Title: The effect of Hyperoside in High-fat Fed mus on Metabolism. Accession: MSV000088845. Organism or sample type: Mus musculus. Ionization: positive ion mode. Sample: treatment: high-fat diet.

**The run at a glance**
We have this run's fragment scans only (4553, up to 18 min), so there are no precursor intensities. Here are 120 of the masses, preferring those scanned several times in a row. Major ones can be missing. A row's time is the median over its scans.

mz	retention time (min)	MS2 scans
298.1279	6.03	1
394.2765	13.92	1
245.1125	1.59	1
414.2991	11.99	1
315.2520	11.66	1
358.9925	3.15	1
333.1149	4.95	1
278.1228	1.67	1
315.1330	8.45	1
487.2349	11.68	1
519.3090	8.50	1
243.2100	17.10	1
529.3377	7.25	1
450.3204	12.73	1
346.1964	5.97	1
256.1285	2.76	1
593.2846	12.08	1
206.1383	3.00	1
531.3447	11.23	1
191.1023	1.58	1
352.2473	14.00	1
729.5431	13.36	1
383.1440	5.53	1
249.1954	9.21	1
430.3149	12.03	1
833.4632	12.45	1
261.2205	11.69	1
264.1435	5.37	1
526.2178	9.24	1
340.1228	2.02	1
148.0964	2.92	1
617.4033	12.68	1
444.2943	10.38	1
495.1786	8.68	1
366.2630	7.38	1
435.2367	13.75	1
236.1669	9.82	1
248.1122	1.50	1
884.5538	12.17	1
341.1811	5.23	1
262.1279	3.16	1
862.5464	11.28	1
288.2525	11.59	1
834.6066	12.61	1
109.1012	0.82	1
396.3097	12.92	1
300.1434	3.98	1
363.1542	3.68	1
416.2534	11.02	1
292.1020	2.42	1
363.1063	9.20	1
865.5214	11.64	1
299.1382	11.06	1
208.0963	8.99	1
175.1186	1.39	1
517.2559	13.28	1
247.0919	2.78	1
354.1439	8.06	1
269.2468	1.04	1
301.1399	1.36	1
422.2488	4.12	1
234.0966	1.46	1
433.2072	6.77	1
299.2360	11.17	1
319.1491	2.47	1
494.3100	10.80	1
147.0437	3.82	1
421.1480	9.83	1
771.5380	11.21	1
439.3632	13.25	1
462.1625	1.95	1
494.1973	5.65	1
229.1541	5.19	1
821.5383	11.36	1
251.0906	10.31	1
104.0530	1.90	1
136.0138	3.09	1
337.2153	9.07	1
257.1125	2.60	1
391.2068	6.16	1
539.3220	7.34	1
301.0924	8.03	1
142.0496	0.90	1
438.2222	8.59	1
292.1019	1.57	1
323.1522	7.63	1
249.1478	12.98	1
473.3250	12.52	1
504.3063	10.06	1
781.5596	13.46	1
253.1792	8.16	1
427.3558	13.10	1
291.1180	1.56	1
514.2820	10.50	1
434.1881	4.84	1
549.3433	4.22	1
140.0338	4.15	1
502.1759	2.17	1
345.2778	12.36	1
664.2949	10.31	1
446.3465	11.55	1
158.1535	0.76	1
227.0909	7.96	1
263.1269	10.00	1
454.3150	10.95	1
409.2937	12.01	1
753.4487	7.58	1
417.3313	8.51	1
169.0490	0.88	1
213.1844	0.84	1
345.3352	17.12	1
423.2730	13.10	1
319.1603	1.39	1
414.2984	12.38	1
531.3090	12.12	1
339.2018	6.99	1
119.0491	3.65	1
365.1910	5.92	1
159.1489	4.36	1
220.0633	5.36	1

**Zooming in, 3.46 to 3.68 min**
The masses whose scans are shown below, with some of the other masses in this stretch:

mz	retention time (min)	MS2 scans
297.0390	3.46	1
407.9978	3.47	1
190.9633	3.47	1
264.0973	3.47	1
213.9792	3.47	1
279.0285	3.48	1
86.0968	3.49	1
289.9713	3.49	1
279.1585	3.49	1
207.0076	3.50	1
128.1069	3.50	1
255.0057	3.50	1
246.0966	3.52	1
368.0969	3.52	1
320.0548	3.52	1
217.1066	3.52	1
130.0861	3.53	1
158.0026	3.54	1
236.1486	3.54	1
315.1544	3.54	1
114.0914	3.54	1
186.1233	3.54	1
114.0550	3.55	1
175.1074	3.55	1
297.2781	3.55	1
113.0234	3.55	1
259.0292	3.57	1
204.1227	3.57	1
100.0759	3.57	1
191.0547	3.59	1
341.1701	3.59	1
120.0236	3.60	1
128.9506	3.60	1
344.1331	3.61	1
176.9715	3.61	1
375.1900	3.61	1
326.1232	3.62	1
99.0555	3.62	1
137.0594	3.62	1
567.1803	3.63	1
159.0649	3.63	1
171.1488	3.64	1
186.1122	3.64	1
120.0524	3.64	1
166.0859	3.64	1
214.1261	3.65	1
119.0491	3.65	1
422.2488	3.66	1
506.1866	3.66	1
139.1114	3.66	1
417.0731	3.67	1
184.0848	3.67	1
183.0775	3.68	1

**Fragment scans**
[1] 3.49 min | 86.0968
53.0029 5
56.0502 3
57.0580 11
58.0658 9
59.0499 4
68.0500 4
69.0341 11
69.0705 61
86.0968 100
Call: Precursor loses NH3 to 69.0705, C2H4 to 58.0658. No confident formula. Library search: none.

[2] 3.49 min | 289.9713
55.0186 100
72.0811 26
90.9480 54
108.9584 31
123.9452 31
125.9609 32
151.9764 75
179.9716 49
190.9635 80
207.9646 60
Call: Fragments with one fitting formula: 72.0811 C4H10N+. No confident formula. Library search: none.

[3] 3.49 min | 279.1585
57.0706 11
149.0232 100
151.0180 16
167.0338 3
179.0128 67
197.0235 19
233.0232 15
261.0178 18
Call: C16H23O4+; most likely C16H22O4 as [M+H]+. No structure assigned.

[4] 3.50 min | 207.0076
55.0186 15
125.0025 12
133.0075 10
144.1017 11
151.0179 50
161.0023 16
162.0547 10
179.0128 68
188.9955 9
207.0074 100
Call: Precursor loses CO to 179.0128, CH2O2 to 161.0023, C2H2O3 to 133.0075. No confident formula. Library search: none.

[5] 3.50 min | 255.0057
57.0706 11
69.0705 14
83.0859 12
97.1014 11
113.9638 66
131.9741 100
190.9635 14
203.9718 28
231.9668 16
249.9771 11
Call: Likely iron adduct ion: FeC8H11N2O4+.

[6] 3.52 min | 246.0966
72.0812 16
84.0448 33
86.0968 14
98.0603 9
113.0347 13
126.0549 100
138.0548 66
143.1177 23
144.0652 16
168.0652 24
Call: Ion formula probably C10H16NO6+.

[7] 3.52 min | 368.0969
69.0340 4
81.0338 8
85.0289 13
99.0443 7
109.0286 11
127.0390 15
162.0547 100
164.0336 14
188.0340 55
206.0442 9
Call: The ion is C16H18NO9+.

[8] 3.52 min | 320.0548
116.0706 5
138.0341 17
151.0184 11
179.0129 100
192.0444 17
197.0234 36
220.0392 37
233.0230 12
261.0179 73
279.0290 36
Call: Fragments with one fitting formula: 116.0706 C5H10NO2+. Tentative formulas, best first: C18H10NO5+ 0.81. The first would be C18H9NO5 as [M+H]+. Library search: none.

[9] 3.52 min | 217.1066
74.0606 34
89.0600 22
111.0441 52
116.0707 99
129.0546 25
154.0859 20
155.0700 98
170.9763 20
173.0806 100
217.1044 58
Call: Fragments with one fitting formula: 173.0806 C8H13O4+, 155.0700 C8H11O3+, 129.0546 C6H9O3+, 111.0441 C6H7O2+, 89.0600 C4H9O2+. Commonly read as 89.0600 (polyethylene glycol unit), though other structures fit. No confident formula. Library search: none.

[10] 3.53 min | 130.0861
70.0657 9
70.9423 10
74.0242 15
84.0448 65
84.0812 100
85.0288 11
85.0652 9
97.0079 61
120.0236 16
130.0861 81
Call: The ion is C6H12NO2+.
Structure candidates for C6H11NO2 [M+H]+, most likely first:
  Pipecolic acid, O=C(O)C1CCCCN1 16%
  2-iminohexanoic acid, CCCCC(=N)C(=O)O 4%
  2-imino-3-methylpentanoic acid, CCC(C)C(=N)C(=O)O 3%
  other 77%

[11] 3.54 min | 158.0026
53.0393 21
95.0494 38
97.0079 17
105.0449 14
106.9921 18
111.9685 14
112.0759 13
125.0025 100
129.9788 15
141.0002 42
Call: No confident formula. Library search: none.

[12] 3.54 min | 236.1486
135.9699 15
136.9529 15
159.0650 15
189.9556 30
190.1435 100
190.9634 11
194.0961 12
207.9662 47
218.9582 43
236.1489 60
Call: Precursor loses CH2O2 to 190.1435. C10H22NO5+; most likely C10H21NO5 as [M+H]+. No structure assigned.

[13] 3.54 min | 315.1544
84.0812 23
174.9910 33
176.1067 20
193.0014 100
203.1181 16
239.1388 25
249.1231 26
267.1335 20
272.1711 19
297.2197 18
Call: Fragments with one fitting formula: 84.0812 C5H10N+. Commonly read as 84.0812 (lysine or pipecolate immonium), though other structures fit. No confident formula. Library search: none.

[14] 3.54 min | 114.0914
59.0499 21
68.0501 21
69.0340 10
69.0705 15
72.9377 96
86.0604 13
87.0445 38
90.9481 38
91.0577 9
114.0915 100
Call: Precursor loses C2H4 to 86.0604, CH3NO to 69.0705, C2H7N to 69.0340, C2H6O to 68.0501. C6H12NO+; most likely C6H11NO as [M+H]+. No structure assigned.

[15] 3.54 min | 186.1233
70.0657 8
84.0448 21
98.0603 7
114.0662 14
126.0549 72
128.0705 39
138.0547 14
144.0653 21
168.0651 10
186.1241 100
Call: Ion formula probably C8H16N3O2+.

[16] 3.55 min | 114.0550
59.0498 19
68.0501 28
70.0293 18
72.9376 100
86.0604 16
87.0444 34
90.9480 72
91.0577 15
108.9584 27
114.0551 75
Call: Precursor loses HCN to 87.0444, CO to 86.0604, CH2O2 to 68.0501. Ion formula probably C5H8NO2+.

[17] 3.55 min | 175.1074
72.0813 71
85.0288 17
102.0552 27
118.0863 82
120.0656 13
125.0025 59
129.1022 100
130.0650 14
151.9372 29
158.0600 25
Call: Precursor loses CH2O2 to 129.1022. [M+H]+ of C7H14N2O3; a weak lead is Gly-Val, CC(C)C(NC(=O)CN)C(=O)O or something close to it. Likely class: Carboxylic acids and derivatives.
Structure candidates for C7H14N2O3 [M+H]+, most likely first:
  Gly-Val, CC(C)C(NC(=O)CN)C(=O)O 46%
  Glycylnorvaline, CCCC(NC(=O)CN)C(=O)O 7%
  other 47%

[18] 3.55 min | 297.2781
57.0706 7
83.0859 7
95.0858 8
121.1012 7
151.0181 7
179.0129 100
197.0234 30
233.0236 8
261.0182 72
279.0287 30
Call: Ion formula probably C19H37O2+. Some main peaks are unassigned, so the spectrum may be mixed.

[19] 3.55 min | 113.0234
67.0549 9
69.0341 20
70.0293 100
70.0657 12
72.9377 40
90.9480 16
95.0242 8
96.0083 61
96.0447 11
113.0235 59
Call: Precursor loses CO2 to 69.0341. No confident formula. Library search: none.

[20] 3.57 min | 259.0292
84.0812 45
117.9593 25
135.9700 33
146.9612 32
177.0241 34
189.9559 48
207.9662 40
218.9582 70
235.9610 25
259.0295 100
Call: No confident formula. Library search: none.

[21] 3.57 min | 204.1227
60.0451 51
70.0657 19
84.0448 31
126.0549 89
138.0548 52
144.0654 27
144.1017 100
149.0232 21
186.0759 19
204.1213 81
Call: Precursor loses C2H4O2 to 144.1017. Fragments with one fitting formula: 144.1017 C7H14NO2+, 144.0654 C6H10NO3+, 84.0448 C4H6NO+. Commonly read as 84.0448 (glutamate or glutamine fragment), though other structures fit. No confident formula. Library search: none.

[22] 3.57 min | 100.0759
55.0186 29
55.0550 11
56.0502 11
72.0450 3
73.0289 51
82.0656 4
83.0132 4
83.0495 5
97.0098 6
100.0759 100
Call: Precursor loses CH3NO to 55.0550, C2H7N to 55.0186. The ion is C5H10NO+.

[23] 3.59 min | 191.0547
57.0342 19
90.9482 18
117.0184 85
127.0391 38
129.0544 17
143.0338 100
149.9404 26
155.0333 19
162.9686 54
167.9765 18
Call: The ion is C7H11O6+.
Structure candidates for C7H10O6 [M+H]+, most likely first:
  COC1=C(O)C(=O)OC1C(O)CO 8%
  2-O-methylascorbic acid, COC1=C(O)C(C(O)CO)OC1=O 8%
  other 84%

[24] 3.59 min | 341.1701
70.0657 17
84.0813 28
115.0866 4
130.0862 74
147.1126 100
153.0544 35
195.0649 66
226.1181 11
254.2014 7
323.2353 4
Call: C16H25N2O6+; most likely C16H24N2O6 as [M+H]+. No structure assigned. Likely class: Carboxylic acids and derivatives.

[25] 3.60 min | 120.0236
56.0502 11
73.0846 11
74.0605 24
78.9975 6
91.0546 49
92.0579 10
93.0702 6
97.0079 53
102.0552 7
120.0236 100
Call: No confident formula. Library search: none.

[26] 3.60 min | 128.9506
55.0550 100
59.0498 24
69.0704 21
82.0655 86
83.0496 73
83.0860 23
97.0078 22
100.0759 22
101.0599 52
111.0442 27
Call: No confident formula. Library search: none.

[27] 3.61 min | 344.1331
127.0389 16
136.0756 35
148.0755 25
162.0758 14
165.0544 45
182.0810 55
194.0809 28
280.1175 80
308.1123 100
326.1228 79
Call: Precursor loses H2O to 326.1228, 2 H2O to 308.1123, CH2O2 + H2O to 280.1175, C6H10O5 to 182.0810. C15H22NO8+; most likely C15H21NO8 as [M+H]+. No structure assigned. Likely class: Carboxylic acids and derivatives.
Structure candidates for C15H21NO8 [M+H]+, most likely first:
  N-(1-deoxy-fructopyranos-1-yl)-tyrosine betaine, O=C(O)C(Cc1ccc(O)cc1)NCC1(O)OCC(O)C(O)C1O 18%
  N-Fructosyl tyrosine, O=C(O)C(Cc1ccc(O)cc1)NCC1(O)OC(CO)C(O)C1O 17%
  O=C(O)C(Cc1ccc(O)cc1)NCC(=O)C(O)C(O)C(O)CO 3%
  other 62%

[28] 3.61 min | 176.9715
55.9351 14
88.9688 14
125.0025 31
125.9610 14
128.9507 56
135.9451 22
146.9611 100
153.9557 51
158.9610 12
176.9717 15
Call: Reads as inorganic or metal-containing ion.

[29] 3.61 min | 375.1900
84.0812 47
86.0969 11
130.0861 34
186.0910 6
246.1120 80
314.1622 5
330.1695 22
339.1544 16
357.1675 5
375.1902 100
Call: Precursor loses CH3NO to 330.1695. Ion formula probably C20H27N2O5+.

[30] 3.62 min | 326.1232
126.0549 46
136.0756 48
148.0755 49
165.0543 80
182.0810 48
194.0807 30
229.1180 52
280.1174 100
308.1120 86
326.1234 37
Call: Appears at about the same time as scan 27, and together they fit one molecule, C15H21NO8, as [M+H]+ there and [M+H-H2O]+ here. That would make the ion C15H20NO7+.

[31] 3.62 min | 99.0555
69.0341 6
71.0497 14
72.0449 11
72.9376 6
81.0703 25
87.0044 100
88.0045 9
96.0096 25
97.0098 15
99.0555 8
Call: Precursor loses HCN to 72.0449. No confident formula. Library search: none.

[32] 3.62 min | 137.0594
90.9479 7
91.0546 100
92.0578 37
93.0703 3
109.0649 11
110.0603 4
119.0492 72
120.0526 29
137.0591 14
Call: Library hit: Phenylacetic acid; C8H8O2; [M+H]+; O=C(O)Cc1ccccc1. Belongs to Benzene and substituted derivatives.

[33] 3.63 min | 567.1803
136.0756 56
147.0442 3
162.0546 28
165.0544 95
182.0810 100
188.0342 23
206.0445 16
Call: Fragments with one fitting formula: 136.0756 C8H10NO+. Commonly read as 136.0756 (tyrosine immonium), though other structures fit. Tentative formulas, best first: C25H31N2O13+ 0.65. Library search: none.

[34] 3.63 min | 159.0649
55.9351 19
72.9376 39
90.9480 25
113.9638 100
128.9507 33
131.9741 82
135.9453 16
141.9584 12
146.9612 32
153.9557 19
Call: Ion formula probably C7H11O4+. This spectrum alone may not be enough to confirm it. Some main peaks are unassigned, so the spectrum may be mixed.

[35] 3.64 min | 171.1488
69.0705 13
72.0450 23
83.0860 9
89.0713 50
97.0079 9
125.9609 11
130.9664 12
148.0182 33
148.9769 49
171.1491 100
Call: [M+H]+ of C9H18N2O; a weak lead is 3-Cyclohexyl-1,1-dimethylurea, CN(C)C(=O)NC1CCCCC1 or something close to it.

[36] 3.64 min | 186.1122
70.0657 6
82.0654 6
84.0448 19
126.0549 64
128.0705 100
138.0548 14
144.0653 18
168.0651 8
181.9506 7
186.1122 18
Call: The ion is C9H16NO3+. Likely class: Carboxylic acids and derivatives.

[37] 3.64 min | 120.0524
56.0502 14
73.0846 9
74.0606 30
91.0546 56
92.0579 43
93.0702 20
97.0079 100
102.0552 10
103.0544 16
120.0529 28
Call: Precursor loses CO to 92.0579. No confident formula. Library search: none.

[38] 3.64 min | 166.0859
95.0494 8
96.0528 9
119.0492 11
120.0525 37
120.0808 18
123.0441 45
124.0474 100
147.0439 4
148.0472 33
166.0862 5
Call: Precursor loses CH2O2 to 120.0808. The ion is C9H12NO2+. Some main peaks are unassigned, so the spectrum may be mixed.

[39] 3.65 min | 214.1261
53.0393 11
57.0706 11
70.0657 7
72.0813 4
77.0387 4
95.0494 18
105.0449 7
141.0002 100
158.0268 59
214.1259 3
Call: Fragments with one fitting formula: 95.0494 C6H7O+. No confident formula. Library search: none.

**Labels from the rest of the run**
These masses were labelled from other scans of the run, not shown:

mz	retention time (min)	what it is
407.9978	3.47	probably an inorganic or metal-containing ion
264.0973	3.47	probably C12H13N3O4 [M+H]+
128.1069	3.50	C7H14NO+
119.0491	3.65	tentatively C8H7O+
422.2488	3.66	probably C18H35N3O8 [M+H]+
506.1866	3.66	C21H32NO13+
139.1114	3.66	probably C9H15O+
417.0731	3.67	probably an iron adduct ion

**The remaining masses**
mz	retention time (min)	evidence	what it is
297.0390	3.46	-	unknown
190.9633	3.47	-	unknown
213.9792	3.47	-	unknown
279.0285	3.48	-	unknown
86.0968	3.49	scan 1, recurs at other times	unknown (perhaps background, or a peak's tail)
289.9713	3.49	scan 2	unknown
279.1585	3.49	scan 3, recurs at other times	probably C16H22O4 [M+H]+ (perhaps background, or a peak's tail)
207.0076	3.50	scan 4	unknown
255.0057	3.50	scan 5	probably an iron adduct ion
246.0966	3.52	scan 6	tentatively C10H16NO6+
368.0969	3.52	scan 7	C16H18NO9+
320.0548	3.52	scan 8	unknown
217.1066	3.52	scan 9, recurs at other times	unknown (perhaps background, or a peak's tail)
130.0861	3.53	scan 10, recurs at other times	C6H12NO2+ (perhaps background, or a peak's tail)
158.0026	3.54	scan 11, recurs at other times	unknown (perhaps background, or a peak's tail)
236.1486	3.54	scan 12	probably C10H21NO5 [M+H]+
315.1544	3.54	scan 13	unknown
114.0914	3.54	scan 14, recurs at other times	probably C6H11NO [M+H]+ (perhaps background, or a peak's tail)
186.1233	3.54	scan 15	tentatively C8H16N3O2+
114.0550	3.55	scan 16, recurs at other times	tentatively C5H8NO2+ (perhaps background, or a peak's tail)
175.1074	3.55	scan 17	tentatively Gly-Val or an isomer, C7H14N2O3 [M+H]+
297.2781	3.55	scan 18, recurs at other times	tentatively C19H37O2+ (the spectrum may be mixed) (perhaps background, or a peak's tail)
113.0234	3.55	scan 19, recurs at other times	unknown (perhaps background, or a peak's tail)
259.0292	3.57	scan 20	unknown
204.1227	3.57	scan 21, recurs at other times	unknown (perhaps background, or a peak's tail)
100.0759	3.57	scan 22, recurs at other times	probably C5H10NO+ (perhaps background, or a peak's tail)
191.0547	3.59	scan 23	C7H11O6+
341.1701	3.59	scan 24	probably C16H24N2O6 [M+H]+
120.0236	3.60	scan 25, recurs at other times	unknown (perhaps background, or a peak's tail)
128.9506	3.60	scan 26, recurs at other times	unknown (perhaps background, or a peak's tail)
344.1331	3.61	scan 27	probably C15H21NO8 [M+H]+
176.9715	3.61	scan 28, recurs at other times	probably an inorganic or metal-containing ion (perhaps background, or a peak's tail)
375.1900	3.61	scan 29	tentatively C20H27N2O5+
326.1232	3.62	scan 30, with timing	probably [M+H-H2O]+ of the molecule that gives 344.1331 (C15H21NO8)
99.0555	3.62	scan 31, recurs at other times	unknown (perhaps background, or a peak's tail)
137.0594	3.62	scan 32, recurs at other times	putatively Phenylacetic acid, C8H8O2 [M+H]+ (perhaps background, or a peak's tail)
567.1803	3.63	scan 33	unknown
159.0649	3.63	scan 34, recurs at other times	tentatively C7H11O4+ (the spectrum may be mixed) (perhaps background, or a peak's tail)
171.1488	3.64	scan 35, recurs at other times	tentatively 3-Cyclohexyl-1,1-dimethylurea or an isomer, C9H18N2O [M+H]+ (perhaps background, or a peak's tail)
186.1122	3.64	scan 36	C9H16NO3+
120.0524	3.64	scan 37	unknown
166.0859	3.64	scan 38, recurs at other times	probably C9H12NO2+ (the spectrum may be mixed) (perhaps background, or a peak's tail)
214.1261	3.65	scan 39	unknown
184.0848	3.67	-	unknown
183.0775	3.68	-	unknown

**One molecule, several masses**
- At 3.61 min, 2 masses probably come from one molecule, C15H21NO8: 344.1331 [M+H]+ and 326.1232 [M+H-H2O]+.